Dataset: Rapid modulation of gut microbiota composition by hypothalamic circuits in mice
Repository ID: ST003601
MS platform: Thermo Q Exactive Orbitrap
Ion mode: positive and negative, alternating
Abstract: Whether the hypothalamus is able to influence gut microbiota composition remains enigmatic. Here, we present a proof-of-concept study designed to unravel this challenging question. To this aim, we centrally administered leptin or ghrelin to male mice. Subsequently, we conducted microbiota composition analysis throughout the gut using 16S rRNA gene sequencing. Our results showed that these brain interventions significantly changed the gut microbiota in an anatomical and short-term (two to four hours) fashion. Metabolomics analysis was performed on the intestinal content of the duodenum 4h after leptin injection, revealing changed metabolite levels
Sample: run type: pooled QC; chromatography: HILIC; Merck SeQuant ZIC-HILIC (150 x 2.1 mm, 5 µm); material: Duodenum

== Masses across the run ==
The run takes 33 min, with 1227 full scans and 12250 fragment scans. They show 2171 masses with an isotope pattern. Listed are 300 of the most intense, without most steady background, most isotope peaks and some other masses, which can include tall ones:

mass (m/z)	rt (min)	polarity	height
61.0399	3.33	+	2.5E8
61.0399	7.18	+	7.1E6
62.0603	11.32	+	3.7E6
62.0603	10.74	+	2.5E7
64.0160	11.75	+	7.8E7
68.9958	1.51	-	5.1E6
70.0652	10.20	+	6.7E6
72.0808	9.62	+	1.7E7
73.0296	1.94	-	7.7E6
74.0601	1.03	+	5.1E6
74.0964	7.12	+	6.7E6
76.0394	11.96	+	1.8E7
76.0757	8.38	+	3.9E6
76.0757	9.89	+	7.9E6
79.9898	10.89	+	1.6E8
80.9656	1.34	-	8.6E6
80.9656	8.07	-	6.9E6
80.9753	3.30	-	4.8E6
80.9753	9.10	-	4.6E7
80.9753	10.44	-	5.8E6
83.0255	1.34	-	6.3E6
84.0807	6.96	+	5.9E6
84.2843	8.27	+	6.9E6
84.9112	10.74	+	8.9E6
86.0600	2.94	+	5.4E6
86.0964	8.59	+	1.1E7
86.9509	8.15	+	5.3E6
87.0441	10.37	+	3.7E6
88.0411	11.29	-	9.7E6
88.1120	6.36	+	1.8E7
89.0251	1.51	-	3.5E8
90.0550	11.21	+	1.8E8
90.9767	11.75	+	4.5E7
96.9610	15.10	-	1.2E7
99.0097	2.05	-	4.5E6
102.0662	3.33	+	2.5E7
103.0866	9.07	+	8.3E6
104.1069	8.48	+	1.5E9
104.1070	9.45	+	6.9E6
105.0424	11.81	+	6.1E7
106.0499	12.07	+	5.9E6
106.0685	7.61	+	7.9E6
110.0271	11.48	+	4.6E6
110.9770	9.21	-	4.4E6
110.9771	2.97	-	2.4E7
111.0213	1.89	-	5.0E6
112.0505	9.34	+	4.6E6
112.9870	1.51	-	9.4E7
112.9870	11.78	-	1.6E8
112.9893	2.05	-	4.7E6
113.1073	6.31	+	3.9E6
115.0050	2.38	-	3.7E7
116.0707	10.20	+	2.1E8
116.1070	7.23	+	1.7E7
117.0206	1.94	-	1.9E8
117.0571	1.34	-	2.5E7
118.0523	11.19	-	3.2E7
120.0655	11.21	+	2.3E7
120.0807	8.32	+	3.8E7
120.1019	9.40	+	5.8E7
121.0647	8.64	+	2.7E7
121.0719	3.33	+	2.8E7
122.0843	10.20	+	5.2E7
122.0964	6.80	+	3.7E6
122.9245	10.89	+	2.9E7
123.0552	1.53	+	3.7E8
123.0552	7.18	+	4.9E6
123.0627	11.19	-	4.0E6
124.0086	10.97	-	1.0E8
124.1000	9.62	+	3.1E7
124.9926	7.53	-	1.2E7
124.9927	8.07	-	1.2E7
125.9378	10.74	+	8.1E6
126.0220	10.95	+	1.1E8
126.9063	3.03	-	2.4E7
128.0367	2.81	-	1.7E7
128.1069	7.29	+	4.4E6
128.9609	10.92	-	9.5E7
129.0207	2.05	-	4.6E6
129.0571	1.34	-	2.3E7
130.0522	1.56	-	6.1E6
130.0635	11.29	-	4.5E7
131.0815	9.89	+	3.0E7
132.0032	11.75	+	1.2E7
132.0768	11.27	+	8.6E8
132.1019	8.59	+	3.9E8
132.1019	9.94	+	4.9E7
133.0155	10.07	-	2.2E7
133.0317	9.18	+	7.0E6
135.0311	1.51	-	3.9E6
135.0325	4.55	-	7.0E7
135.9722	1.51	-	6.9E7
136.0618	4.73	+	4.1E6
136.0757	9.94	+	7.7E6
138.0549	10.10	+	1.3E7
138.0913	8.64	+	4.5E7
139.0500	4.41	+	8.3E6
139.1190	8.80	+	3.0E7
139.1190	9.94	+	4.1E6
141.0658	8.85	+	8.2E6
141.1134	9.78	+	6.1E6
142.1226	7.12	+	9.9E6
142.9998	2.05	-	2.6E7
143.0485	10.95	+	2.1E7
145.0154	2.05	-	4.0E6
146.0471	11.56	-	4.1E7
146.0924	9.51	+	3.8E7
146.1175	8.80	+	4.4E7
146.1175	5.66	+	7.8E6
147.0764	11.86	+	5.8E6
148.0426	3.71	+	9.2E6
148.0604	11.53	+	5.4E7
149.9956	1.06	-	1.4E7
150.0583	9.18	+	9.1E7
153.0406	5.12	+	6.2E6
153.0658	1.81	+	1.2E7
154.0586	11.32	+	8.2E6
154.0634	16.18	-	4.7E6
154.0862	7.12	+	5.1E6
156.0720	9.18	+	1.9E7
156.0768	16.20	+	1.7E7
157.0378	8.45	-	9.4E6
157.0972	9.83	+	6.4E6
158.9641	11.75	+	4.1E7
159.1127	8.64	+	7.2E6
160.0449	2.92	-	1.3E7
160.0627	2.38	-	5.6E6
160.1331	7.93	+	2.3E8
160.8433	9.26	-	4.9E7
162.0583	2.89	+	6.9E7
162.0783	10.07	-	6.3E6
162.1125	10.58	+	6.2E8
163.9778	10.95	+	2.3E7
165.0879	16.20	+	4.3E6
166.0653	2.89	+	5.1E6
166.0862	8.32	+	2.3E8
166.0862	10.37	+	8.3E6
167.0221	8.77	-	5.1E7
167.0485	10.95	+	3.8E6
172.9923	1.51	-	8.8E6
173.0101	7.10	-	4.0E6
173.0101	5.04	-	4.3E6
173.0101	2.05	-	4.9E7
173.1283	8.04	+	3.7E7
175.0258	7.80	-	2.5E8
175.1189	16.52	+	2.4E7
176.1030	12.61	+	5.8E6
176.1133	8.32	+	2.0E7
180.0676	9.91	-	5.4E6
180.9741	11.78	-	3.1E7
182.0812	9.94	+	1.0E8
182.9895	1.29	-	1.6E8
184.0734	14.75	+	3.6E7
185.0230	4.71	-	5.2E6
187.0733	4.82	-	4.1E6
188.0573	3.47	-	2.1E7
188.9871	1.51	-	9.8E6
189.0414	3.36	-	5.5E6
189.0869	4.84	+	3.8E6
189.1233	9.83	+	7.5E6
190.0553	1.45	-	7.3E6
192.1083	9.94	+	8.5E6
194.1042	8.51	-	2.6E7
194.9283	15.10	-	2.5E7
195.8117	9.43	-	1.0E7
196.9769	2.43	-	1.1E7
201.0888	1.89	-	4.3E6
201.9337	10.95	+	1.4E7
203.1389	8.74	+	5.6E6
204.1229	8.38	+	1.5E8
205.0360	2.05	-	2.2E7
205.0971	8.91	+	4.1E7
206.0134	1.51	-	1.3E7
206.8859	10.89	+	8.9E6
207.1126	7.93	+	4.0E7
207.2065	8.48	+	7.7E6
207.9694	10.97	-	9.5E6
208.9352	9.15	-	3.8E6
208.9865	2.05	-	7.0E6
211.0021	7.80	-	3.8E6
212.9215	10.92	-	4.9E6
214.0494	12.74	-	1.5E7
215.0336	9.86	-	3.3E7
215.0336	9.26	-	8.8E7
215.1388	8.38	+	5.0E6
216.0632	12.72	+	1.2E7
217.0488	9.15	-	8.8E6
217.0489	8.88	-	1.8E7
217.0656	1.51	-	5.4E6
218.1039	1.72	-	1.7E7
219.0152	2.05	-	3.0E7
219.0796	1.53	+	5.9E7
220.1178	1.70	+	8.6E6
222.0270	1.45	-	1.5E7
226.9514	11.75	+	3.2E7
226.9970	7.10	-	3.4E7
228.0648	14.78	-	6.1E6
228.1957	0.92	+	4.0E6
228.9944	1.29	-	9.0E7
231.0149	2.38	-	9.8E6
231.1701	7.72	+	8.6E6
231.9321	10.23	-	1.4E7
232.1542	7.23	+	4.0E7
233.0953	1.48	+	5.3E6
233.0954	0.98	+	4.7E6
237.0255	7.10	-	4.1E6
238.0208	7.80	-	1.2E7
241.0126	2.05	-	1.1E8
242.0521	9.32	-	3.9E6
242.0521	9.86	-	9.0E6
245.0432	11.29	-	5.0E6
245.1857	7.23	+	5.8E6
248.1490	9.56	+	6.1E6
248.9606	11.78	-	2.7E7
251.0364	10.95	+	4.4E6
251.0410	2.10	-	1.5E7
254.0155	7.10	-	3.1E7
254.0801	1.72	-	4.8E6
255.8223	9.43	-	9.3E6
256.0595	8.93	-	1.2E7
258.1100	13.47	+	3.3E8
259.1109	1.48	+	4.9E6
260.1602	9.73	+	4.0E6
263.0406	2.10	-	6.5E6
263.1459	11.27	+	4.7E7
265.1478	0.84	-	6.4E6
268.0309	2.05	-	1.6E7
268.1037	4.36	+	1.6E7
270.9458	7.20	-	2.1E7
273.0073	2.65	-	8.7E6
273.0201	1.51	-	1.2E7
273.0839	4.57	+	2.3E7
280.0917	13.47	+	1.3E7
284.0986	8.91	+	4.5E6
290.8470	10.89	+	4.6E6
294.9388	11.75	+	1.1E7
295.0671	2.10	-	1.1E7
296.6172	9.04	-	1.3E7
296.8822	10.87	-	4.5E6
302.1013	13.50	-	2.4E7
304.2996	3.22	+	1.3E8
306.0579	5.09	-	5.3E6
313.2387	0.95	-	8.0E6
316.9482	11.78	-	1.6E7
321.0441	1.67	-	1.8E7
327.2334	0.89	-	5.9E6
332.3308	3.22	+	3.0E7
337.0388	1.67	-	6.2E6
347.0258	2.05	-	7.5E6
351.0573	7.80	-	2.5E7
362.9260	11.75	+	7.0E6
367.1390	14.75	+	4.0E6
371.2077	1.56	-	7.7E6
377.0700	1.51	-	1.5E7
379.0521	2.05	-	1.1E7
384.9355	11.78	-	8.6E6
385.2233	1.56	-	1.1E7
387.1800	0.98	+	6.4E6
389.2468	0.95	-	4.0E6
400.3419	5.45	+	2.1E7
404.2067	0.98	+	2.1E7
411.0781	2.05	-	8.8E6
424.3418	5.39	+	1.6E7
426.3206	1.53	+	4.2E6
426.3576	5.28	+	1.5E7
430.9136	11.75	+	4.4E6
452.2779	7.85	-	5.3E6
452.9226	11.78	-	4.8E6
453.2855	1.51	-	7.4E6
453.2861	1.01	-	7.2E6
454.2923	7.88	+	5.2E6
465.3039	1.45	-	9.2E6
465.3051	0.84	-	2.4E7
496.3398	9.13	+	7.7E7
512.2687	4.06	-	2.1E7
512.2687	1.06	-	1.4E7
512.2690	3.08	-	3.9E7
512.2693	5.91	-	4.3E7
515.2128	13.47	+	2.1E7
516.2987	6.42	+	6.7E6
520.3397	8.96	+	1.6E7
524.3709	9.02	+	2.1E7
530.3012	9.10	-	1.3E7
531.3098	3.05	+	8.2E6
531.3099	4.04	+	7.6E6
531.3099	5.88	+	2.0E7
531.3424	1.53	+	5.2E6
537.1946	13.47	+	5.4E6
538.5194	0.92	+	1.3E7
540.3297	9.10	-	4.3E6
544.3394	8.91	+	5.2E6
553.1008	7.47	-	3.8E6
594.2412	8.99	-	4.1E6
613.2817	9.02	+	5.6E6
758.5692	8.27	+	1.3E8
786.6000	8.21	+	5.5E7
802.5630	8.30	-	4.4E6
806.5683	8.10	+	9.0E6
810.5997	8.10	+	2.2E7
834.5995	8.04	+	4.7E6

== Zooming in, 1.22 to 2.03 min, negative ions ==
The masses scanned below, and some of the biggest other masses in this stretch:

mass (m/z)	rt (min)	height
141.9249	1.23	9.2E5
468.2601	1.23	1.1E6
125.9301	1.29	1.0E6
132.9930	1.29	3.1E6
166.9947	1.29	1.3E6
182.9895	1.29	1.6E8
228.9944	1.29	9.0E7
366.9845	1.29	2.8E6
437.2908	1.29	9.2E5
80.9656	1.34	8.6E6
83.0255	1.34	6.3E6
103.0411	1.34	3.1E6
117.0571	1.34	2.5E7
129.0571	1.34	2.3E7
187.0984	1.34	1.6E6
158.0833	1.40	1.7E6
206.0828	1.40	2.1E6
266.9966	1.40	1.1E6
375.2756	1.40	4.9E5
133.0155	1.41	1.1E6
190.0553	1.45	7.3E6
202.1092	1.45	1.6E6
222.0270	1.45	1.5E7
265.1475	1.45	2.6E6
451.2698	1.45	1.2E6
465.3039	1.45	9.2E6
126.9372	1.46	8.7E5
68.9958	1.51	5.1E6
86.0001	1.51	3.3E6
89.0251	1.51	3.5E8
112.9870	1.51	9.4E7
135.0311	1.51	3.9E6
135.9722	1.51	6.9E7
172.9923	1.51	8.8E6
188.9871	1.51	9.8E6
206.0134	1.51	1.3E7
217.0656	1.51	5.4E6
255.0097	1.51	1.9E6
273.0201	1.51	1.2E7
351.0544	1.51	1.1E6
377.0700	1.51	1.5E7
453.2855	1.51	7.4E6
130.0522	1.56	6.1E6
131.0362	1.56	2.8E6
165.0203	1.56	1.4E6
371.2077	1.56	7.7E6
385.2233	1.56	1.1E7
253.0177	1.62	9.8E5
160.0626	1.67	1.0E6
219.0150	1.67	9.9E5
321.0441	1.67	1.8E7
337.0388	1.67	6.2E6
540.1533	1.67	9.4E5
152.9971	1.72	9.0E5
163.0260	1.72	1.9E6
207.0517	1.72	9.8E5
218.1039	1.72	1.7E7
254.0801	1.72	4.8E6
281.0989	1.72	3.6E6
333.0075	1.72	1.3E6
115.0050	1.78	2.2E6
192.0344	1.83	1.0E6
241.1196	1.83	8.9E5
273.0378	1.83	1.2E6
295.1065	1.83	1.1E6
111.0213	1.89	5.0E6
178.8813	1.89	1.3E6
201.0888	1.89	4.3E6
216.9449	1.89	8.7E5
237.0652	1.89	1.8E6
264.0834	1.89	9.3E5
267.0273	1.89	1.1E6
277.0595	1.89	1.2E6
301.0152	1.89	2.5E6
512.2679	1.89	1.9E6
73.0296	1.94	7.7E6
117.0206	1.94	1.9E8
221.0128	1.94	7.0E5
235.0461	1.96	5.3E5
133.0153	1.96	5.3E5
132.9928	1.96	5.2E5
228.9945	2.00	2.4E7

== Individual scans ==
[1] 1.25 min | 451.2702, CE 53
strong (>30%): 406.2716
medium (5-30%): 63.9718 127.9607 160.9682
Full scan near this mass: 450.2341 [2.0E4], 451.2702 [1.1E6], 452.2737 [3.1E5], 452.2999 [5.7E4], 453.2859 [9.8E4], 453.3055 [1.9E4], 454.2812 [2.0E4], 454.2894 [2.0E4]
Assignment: The ion is C25H39O7-.

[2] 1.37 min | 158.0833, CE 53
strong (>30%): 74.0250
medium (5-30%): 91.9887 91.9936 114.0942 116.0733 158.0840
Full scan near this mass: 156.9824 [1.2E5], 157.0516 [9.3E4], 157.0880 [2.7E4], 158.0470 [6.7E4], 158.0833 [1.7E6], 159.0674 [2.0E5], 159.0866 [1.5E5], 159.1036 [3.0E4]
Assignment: Losses from the precursor: C2H2O to 116.0733, CO2 to 114.0942. No confident formula. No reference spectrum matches.

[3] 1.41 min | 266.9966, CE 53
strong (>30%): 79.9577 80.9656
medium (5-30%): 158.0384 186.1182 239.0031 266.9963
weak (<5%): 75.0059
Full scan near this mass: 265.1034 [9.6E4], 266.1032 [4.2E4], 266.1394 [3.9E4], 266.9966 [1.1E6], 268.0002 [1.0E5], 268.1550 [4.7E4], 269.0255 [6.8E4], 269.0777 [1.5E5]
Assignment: Ion C11H7O6S-, likely [M-H]- of C11H8O6S; structure open. Estimated probability 0.99. Likely class: Naphthalenes.
Annotated peaks:
  80.9656 = HO3S-
  239.0031 = C10H7O5S-
  266.9963 = C11H7O6S- precursor

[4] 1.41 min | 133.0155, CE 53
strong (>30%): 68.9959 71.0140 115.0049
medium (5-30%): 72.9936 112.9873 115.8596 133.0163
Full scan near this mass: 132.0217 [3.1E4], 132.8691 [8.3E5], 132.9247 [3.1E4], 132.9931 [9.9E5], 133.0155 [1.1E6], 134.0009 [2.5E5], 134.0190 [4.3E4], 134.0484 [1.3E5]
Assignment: Losses from the precursor: H2O to 115.0049. No confident formula. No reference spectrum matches. The spectrum may be mixed.

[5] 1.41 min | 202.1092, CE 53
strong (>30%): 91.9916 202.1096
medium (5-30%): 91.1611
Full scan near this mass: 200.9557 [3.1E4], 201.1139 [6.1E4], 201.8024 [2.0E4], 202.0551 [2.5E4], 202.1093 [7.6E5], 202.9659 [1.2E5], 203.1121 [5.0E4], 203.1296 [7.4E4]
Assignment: Tentative composition C9H16NO4-. A better scan would help confirm this.

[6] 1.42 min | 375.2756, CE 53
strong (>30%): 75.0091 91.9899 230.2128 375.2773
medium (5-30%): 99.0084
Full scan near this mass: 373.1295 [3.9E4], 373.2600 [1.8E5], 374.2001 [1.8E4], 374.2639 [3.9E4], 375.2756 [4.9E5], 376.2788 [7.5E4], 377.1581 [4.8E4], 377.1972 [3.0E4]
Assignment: Tentative composition C20H39O6-. Estimated probability 0.52.
Annotated peaks:
  75.0091 = C2H3O3-
  99.0084 = C4H3O3-
  375.2773 = C20H39O6- precursor

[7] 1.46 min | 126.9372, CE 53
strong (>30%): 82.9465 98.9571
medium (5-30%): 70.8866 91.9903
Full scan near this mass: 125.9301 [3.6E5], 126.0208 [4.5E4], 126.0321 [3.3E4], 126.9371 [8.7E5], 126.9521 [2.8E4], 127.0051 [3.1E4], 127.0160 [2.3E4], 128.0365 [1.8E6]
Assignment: Likely inorganic or metal-containing ion. Estimated probability 0.80.

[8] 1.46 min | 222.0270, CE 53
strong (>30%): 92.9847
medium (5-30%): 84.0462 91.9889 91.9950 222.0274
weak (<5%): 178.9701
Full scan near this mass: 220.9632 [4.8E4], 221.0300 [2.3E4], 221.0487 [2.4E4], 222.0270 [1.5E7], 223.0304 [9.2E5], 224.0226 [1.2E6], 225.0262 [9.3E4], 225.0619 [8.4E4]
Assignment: Ion C7H12NO3S2-, likely [M-H]- of C7H13NO3S2; structure open. Estimated probability 0.83. Likely class: Carboxylic acids and derivatives.
Possible structures for C7H13NO3S2 [M-H]- (probability):
  2-acetamido-3-(methylsulfanylmethylsulfanyl)propanoic acid, CSCSCC(NC(C)=O)C(=O)O (0.48)
  CCSSCC(NC(C)=O)C(=O)O (in silico) (0.03)
  other (0.49)
Annotated peaks:
  84.0462 = C4H6NO-
  92.9847 = C2H5S2-
  222.0274 = C7H12NO3S2- precursor

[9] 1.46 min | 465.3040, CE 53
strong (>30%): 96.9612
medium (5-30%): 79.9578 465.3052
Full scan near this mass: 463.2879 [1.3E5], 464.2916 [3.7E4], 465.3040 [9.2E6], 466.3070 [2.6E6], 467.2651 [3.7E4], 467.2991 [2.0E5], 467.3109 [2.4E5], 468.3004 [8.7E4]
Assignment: [M-H]- of C27H46O4S; probably cholesterol sulfate, CC(C)CCCC(C)C1CCC2C3CC=C4CC(OS(=O)(=O)O)CCC4(C)C3CCC12C or a near isomer. Estimated probability 0.79. Likely class: Steroids and steroid derivatives. A better scan would help confirm this.
Possible structures for C27H46O4S [M-H]- (probability):
  cholesterol sulfate, CC(C)CCCC(C)C1CCC2C3CC=C4CC(OS(=O)(=O)O)CCC4(C)C3CCC12C (0.42)
  other (0.58)
Annotated peaks:
  96.9612 = HO4S-
  465.3052 = C27H45O4S- precursor

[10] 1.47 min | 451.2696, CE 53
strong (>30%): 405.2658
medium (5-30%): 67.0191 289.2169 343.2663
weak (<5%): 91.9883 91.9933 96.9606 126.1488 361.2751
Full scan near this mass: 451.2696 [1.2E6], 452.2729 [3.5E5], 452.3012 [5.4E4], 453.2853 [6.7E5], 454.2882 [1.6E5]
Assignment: The ion is C25H39O7-. Estimated probability 1.00. Likely class: Steroids and steroid derivatives.
Annotated peaks:
  67.0191 = C4H3O-
  289.2169 = C19H29O2-
  361.2751 = C23H37O3-
  405.2658 = C24H37O5-

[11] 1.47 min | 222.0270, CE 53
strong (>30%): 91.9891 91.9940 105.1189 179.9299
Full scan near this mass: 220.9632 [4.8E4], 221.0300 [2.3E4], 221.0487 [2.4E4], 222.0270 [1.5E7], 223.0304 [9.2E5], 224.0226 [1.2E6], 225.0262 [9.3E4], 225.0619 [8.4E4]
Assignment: The ion is C7H12NO3S2-. A better scan would help confirm this.

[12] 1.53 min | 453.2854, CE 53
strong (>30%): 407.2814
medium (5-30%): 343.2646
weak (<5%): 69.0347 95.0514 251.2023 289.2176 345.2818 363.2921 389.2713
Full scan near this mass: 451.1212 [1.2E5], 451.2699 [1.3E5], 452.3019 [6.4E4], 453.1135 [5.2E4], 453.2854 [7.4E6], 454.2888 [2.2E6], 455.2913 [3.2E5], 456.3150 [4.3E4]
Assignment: cholic acid, C24H40O5, [M+HCOO]-, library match (level 2). SMILES C12CC(O)CCC1(C)C1CC(O)C3(C)C(C(C)CCC(=O)O)CCC3C1C(O)C2. Belongs to Lipids and lipid-like molecules / Steroids and steroid derivatives.
Annotated peaks:
  69.0347 = C4H5O-
  251.2023 = C16H27O2-
  289.2176 = C19H29O2-
  343.2646 = C23H35O2-
  389.2713 = C24H37O4-
  407.2814 = C24H39O5-

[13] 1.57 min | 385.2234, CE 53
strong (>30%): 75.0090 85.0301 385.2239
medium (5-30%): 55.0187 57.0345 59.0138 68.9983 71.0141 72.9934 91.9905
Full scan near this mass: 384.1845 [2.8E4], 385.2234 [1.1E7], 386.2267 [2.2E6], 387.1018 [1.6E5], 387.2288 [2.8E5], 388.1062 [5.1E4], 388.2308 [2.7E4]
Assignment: Tentative composition C20H33O7-. Estimated probability 0.67.
Annotated peaks:
  55.0187 = C3H3O-
  57.0345 = C3H5O-
  59.0138 = C2H3O2-
  68.9983 = C3HO2-
  71.0141 = C3H3O2-
  72.9934 = C2HO3-
  75.0090 = C2H3O3-
  85.0301 = C4H5O2-
  385.2239 = C20H33O7- precursor

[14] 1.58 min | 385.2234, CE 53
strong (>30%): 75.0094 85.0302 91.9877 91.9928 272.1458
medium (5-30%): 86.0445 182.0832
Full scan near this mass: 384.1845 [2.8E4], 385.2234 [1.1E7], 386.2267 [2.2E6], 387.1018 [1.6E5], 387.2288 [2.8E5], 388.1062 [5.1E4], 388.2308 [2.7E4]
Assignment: Tentative composition C20H33O7-. A better scan would help confirm this. Much of the strong signal is not assigned to this ion.

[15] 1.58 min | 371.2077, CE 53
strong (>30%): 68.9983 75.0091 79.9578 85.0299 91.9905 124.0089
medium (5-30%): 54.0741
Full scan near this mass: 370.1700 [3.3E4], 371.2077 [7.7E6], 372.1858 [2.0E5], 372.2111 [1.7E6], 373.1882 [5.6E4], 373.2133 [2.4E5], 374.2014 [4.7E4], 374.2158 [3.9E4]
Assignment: Tentative composition C19H31O7-. A better scan would help confirm this. Estimated probability 0.69.
Annotated peaks:
  68.9983 = C3HO2-
  75.0091 = C2H3O3-
  85.0299 = C4H5O2-

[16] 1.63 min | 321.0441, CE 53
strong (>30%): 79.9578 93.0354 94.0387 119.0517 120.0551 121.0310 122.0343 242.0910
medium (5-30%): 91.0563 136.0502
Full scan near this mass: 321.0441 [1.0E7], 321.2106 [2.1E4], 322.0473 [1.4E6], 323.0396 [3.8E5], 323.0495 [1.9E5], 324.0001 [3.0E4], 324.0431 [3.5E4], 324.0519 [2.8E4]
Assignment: Ion C15H13O6S-, likely [M-H]- of C15H14O6S; structure open.

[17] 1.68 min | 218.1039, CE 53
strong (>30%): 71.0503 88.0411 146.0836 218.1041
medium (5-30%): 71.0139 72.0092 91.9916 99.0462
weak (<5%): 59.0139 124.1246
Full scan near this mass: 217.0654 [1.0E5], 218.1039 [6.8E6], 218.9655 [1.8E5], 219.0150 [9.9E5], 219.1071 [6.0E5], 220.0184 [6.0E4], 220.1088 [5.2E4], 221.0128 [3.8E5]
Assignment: Neutral formula C9H17NO5 ([M-H]-); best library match pantothenic acid, SMILES CC(C)(CO)C(O)C(=O)NCCC(=O)O. Stereochemistry is not determined.
Annotated peaks:
  59.0139 = C2H3O2- acetate or sugar cross-ring ion
  71.0139 = C3H3O2-
  71.0503 = C4H7O- from *C(C)(C)CO
  72.0092 = C2H2NO2-
  88.0411 = C3H6NO2-
  99.0462 = C5H7O2-
  218.1041 = C9H16NO5- precursor

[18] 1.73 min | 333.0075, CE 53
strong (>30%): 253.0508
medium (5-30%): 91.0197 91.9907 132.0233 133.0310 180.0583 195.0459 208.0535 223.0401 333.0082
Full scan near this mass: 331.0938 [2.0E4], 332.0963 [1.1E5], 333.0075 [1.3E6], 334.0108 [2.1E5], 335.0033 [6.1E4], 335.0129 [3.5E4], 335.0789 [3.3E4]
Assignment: Ion C15H9O7S-, likely [M-H]- of C15H10O7S; structure open. Estimated probability 0.98. Likely class: Isoflavonoids.
Possible structures for C15H10O7S [M-H]- (probability):
  [3-(4-hydroxyphenyl)-4-oxochromen-7-yl] hydrogen sulfate, O=c1c(-c2ccc(O)cc2)coc2cc(OS(=O)(=O)O)ccc12 (0.06)
  Daidzein 4'-sulfate, O=c1c(-c2ccc(OS(=O)(=O)O)cc2)coc2cc(O)ccc12 (0.06)
  other (0.88)
Annotated peaks:
  195.0459 = C13H7O2-
  253.0508 = C15H9O4-
  333.0082 = C15H9O7S- precursor

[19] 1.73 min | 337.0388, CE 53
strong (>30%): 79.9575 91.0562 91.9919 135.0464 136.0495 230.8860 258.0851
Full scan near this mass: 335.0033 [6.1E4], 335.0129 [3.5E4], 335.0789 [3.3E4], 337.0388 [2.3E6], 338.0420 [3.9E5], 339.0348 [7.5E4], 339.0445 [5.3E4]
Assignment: The ion is C15H13O7S-. A better scan would help confirm this. Much of the strong signal is not assigned to this ion.

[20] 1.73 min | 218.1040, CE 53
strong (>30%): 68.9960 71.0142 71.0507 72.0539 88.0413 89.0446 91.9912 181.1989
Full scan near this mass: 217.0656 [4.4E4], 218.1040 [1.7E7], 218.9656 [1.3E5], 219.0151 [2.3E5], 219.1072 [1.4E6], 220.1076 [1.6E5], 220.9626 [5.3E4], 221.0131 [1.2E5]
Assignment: Tentatively pantothenic acid, CC(C)(CO)C(O)C(=O)NCCC(=O)O (C9H17NO5, [M-H]-). Estimated probability 0.66. Likely class: Organooxygen compounds.
Possible structures for C9H17NO5 [M-H]- (probability):
  pantothenic acid, CC(C)(CO)C(O)C(=O)NCCC(=O)O (0.66)
  CC(C)(CO)C(O)C(=O)OCCC(N)=O (0.06)
  3-[(2,5-dihydroxy-4-methylpentanoyl)amino]propanoic acid, CC(CO)CC(O)C(=O)NCCC(=O)O (0.03)
  other (0.25)
Annotated peaks:
  71.0142 = C3H3O2-
  71.0507 = C4H7O-
  88.0413 = C3H6NO2-

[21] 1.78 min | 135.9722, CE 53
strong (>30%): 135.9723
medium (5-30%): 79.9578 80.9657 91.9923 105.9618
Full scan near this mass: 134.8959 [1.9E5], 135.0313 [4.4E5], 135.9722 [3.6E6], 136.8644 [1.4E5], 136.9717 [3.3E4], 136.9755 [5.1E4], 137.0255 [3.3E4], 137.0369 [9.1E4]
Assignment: Likely inorganic or metal-containing ion. A better scan would help confirm this. Estimated probability 0.78.

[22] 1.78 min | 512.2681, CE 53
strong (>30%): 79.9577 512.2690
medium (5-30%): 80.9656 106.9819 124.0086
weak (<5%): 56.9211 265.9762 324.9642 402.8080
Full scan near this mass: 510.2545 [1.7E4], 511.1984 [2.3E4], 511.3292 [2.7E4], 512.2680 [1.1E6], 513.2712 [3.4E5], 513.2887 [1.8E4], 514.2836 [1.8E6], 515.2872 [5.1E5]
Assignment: Ion C26H42NO7S-, likely [M-H]- of C26H43NO7S; structure open. Estimated probability 0.99. Likely class: Steroids and steroid derivatives.
Possible structures for C26H43NO7S [M-H]- (probability):
  CC(C=CC(=O)NCCS(=O)(=O)O)C1CCC2C3C(O)C(O)C4CC(O)CCC4(C)C3CCC12C (0.09)
  CC(CCC(=O)NCCS(=O)(=O)O)C1CCC2C3C(O)C=C4CC(O)CCC4(C)C3CC(O)C12C (in silico) (0.04)
  other (0.87)
Annotated peaks:
  80.9656 = HO3S-
  106.9819 = C2H3O3S-
  512.2690 = C26H42NO7S- precursor

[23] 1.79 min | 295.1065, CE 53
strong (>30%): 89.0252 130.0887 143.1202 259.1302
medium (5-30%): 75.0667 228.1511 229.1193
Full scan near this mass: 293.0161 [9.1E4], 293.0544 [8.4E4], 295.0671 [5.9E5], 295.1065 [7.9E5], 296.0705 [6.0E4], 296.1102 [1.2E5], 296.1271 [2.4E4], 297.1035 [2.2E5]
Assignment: Ion C11H20ClN2O5-, likely [M+Cl]- of C11H20N2O5; structure open.

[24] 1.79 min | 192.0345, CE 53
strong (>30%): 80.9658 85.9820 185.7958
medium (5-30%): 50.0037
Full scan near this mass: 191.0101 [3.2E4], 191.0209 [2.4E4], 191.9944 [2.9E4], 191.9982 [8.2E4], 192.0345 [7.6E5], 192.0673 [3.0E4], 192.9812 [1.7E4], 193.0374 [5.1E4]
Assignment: Likely inorganic or metal-containing ion. Estimated probability 0.65.

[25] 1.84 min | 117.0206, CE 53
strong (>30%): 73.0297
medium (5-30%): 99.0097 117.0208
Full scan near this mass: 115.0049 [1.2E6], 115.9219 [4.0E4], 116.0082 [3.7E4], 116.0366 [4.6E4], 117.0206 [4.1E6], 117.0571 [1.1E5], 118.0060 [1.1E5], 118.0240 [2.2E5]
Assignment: Likely inorganic or metal-containing ion. A better scan would help confirm this. Estimated probability 0.78.

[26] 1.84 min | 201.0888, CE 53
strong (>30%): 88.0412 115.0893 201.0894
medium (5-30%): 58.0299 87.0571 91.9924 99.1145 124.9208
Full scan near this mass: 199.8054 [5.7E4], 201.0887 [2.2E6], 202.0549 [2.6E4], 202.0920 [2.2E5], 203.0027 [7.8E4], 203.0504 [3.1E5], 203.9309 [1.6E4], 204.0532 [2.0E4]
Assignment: [M-H]- of C8H14N2O4; probably 2-[[(2S)-2-acetamidopropanoyl]amino]propanoic acid, CC(=O)NC(C)C(=O)NC(C)C(=O)O or a near isomer. Estimated probability 0.72. Likely class: Carboxylic acids and derivatives.
Annotated peaks:
  58.0299 = C2H4NO-
  87.0571 = C3H7N2O-
  88.0412 = C3H6NO2-
  201.0894 = C8H13N2O4- precursor

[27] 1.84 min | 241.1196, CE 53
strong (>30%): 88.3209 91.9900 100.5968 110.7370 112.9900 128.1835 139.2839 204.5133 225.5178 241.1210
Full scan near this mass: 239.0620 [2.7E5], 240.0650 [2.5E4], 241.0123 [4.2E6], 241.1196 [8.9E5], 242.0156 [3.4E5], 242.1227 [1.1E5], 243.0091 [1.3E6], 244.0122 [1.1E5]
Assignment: The ion is C11H17N2O4-. A better scan would help confirm this. Much of the strong signal is not assigned to this ion. The spectrum may be mixed.

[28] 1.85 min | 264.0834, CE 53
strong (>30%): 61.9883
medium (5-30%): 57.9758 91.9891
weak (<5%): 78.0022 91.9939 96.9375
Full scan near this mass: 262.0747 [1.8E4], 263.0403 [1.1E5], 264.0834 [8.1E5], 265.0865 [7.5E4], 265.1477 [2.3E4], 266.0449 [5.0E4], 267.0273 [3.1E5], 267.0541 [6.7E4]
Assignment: Elutes with scan 26, and the two masses fit one molecule, C8H14N2O4, as [M-H]- there and [M+NO3]- here. So this ion is probably C8H14N3O7-.

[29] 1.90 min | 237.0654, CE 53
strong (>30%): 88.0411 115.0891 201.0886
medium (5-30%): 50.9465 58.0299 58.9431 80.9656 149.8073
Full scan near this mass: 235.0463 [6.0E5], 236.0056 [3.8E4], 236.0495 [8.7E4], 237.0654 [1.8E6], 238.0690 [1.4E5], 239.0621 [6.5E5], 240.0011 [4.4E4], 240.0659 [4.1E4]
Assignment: Appears at about the same time as scan 26, and together they fit one molecule, C8H14N2O4, as [M-H]- there and [M+Cl]- here. [M+Cl]- of C8H14N2O4; probably 2-[[(2S)-2-acetamidopropanoyl]amino]propanoic acid, CC(=O)NC(C)C(=O)NC(C)C(=O)O or a near isomer. Estimated probability 0.71.
Annotated peaks:
  58.0299 = C2H4NO-
  88.0411 = C3H6NO2-
  201.0886 = C8H13N2O4-

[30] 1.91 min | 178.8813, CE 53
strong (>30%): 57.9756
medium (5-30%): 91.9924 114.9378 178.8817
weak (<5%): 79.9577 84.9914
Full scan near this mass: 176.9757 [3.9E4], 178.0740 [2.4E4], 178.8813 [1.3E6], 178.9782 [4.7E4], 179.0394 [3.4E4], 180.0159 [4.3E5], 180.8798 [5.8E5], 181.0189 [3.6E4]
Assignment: Likely inorganic or metal-containing ion. Estimated probability 0.80.

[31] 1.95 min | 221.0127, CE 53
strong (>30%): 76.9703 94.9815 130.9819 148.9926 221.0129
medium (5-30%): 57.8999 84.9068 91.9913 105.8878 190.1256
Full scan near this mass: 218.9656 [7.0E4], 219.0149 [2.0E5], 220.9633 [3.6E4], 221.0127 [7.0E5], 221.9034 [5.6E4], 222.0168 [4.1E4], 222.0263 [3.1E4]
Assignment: Likely inorganic or metal-containing ion. Estimated probability 0.80.

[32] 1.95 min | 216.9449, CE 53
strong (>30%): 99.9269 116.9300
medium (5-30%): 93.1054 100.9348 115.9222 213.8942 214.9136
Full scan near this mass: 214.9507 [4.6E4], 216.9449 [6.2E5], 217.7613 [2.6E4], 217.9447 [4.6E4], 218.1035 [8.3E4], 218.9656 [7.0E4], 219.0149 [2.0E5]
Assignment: Likely inorganic or metal-containing ion. Estimated probability 0.80.

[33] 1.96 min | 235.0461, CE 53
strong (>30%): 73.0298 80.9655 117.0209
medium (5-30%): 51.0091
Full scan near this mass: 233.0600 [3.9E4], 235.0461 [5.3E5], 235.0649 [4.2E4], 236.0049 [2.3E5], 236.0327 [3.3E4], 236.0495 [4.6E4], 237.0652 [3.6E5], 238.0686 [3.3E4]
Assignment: Tentative composition C8H11O8-. Estimated probability 0.81.
Annotated peaks:
  73.0298 = C3H5O2-

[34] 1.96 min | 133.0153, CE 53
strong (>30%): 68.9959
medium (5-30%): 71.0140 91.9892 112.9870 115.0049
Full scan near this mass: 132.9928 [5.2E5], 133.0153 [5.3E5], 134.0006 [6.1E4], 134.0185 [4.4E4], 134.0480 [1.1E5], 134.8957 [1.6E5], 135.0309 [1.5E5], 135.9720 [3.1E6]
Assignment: Losses from the precursor: H2O to 115.0049. No confident formula. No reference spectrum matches.

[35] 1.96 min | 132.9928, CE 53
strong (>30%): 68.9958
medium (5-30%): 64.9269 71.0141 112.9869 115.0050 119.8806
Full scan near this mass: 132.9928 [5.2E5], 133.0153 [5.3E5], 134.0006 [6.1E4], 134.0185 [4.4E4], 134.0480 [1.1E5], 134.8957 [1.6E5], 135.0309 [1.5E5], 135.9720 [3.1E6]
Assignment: No confident formula. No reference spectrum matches. The spectrum may be mixed.

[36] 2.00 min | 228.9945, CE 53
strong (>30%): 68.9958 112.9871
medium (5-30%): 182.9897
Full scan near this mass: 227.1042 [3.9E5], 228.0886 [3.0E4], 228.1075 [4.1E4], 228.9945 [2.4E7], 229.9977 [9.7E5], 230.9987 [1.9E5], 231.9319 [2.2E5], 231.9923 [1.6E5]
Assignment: Tentative composition C4H3F6O4-. Estimated probability 0.84.
Annotated peaks:
  68.9958 = CF3-
  182.9897 = C3HF6O2-

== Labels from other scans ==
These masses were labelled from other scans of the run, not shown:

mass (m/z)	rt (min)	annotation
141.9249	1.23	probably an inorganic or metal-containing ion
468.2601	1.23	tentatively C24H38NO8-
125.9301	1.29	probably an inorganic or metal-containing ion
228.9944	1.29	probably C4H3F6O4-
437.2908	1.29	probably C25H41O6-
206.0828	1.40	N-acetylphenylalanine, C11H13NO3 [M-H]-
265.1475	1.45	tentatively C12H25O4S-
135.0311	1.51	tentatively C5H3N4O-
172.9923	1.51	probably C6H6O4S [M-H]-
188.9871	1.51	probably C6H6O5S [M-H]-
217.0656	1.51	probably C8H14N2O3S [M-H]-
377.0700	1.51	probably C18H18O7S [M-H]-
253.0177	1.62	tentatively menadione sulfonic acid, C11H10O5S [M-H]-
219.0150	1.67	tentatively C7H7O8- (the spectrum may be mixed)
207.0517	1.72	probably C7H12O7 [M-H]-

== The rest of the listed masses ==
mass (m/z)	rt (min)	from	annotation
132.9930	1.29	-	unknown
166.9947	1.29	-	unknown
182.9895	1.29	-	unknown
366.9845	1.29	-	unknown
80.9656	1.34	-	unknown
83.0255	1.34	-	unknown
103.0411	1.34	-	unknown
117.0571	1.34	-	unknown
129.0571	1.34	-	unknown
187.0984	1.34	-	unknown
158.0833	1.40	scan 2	unknown
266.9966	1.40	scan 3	probably C11H8O6S [M-H]-
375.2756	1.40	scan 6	tentatively C20H39O6-
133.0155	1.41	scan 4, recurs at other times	unknown (perhaps background, or a peak's tail)
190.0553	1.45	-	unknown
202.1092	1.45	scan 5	tentatively C9H16NO4-
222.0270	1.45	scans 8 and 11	probably C7H13NO3S2 [M-H]-
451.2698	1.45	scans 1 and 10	probably C25H39O7-
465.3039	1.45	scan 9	likely cholesterol sulfate or an isomer, C27H46O4S [M-H]-
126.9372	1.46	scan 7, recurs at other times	probably an inorganic or metal-containing ion (perhaps background, or a peak's tail)
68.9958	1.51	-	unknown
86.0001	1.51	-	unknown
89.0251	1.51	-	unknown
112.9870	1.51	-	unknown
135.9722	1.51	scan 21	probably an inorganic or metal-containing ion
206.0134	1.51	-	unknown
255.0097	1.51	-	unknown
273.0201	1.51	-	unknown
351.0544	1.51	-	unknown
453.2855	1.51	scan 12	putatively cholic acid, C24H40O5 [M+HCOO]-
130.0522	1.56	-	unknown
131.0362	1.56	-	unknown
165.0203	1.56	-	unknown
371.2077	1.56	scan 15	tentatively C19H31O7-
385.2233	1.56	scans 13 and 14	tentatively C20H33O7-
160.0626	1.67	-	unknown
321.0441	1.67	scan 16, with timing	probably C15H14O6S [M-H]-, though it may just be [M+CF3COO]- of the molecule that gives 207.0517 (C7H12O7)
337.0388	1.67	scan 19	probably C15H13O7S- (the spectrum may be mixed)
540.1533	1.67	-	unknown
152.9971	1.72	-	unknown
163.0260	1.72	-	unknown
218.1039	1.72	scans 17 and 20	putatively pantothenic acid, C9H17NO5 [M-H]-
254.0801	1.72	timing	probably [M+Cl]- of the molecule that gives 218.1039 (putatively pantothenic acid)
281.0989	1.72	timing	probably [M+NO3]- of the molecule that gives 218.1039 (putatively pantothenic acid)
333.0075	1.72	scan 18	probably C15H10O7S [M-H]-
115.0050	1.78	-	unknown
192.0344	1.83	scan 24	probably an inorganic or metal-containing ion
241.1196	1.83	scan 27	probably C11H17N2O4- (the spectrum may be mixed)
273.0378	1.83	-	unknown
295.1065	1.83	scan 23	probably C11H20N2O5 [M+Cl]-
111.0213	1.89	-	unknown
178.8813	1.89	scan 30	probably an inorganic or metal-containing ion
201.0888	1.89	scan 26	likely 2-[[(2S)-2-acetamidopropanoyl]amino]propanoic acid or an isomer, C8H14N2O4 [M-H]-
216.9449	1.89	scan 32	probably an inorganic or metal-containing ion
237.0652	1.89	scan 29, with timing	probably [M+Cl]- of the molecule that gives 201.0888 (C8H14N2O4)
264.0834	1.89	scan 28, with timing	probably [M+NO3]- of the molecule that gives 201.0888 (C8H14N2O4)
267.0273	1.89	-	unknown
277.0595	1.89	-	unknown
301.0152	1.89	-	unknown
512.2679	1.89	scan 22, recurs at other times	probably C26H43NO7S [M-H]- (perhaps background, or a peak's tail)
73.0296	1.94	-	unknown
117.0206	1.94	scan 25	probably an inorganic or metal-containing ion
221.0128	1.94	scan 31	probably an inorganic or metal-containing ion
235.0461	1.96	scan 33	tentatively C8H11O8-
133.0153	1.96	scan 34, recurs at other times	unknown (perhaps background, or a peak's tail)
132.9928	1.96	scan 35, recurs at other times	unknown (perhaps background, or a peak's tail)
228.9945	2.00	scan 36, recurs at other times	tentatively C4H3F6O4- (perhaps background, or a peak's tail)

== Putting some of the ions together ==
- At 1.72 min, 3 masses probably come from one molecule, putatively pantothenic acid (C9H17NO5): 218.1039 [M-H]-, 254.0801 [M+Cl]- and 281.0989 [M+NO3]-.
- At 1.89 min, 3 masses probably come from one molecule, likely 2-[[(2S)-2-acetamidopropanoyl]amino]propanoic acid or an isomer (C8H14N2O4): 201.0888 [M-H]-, 237.0652 [M+Cl]- and 264.0834 [M+NO3]-.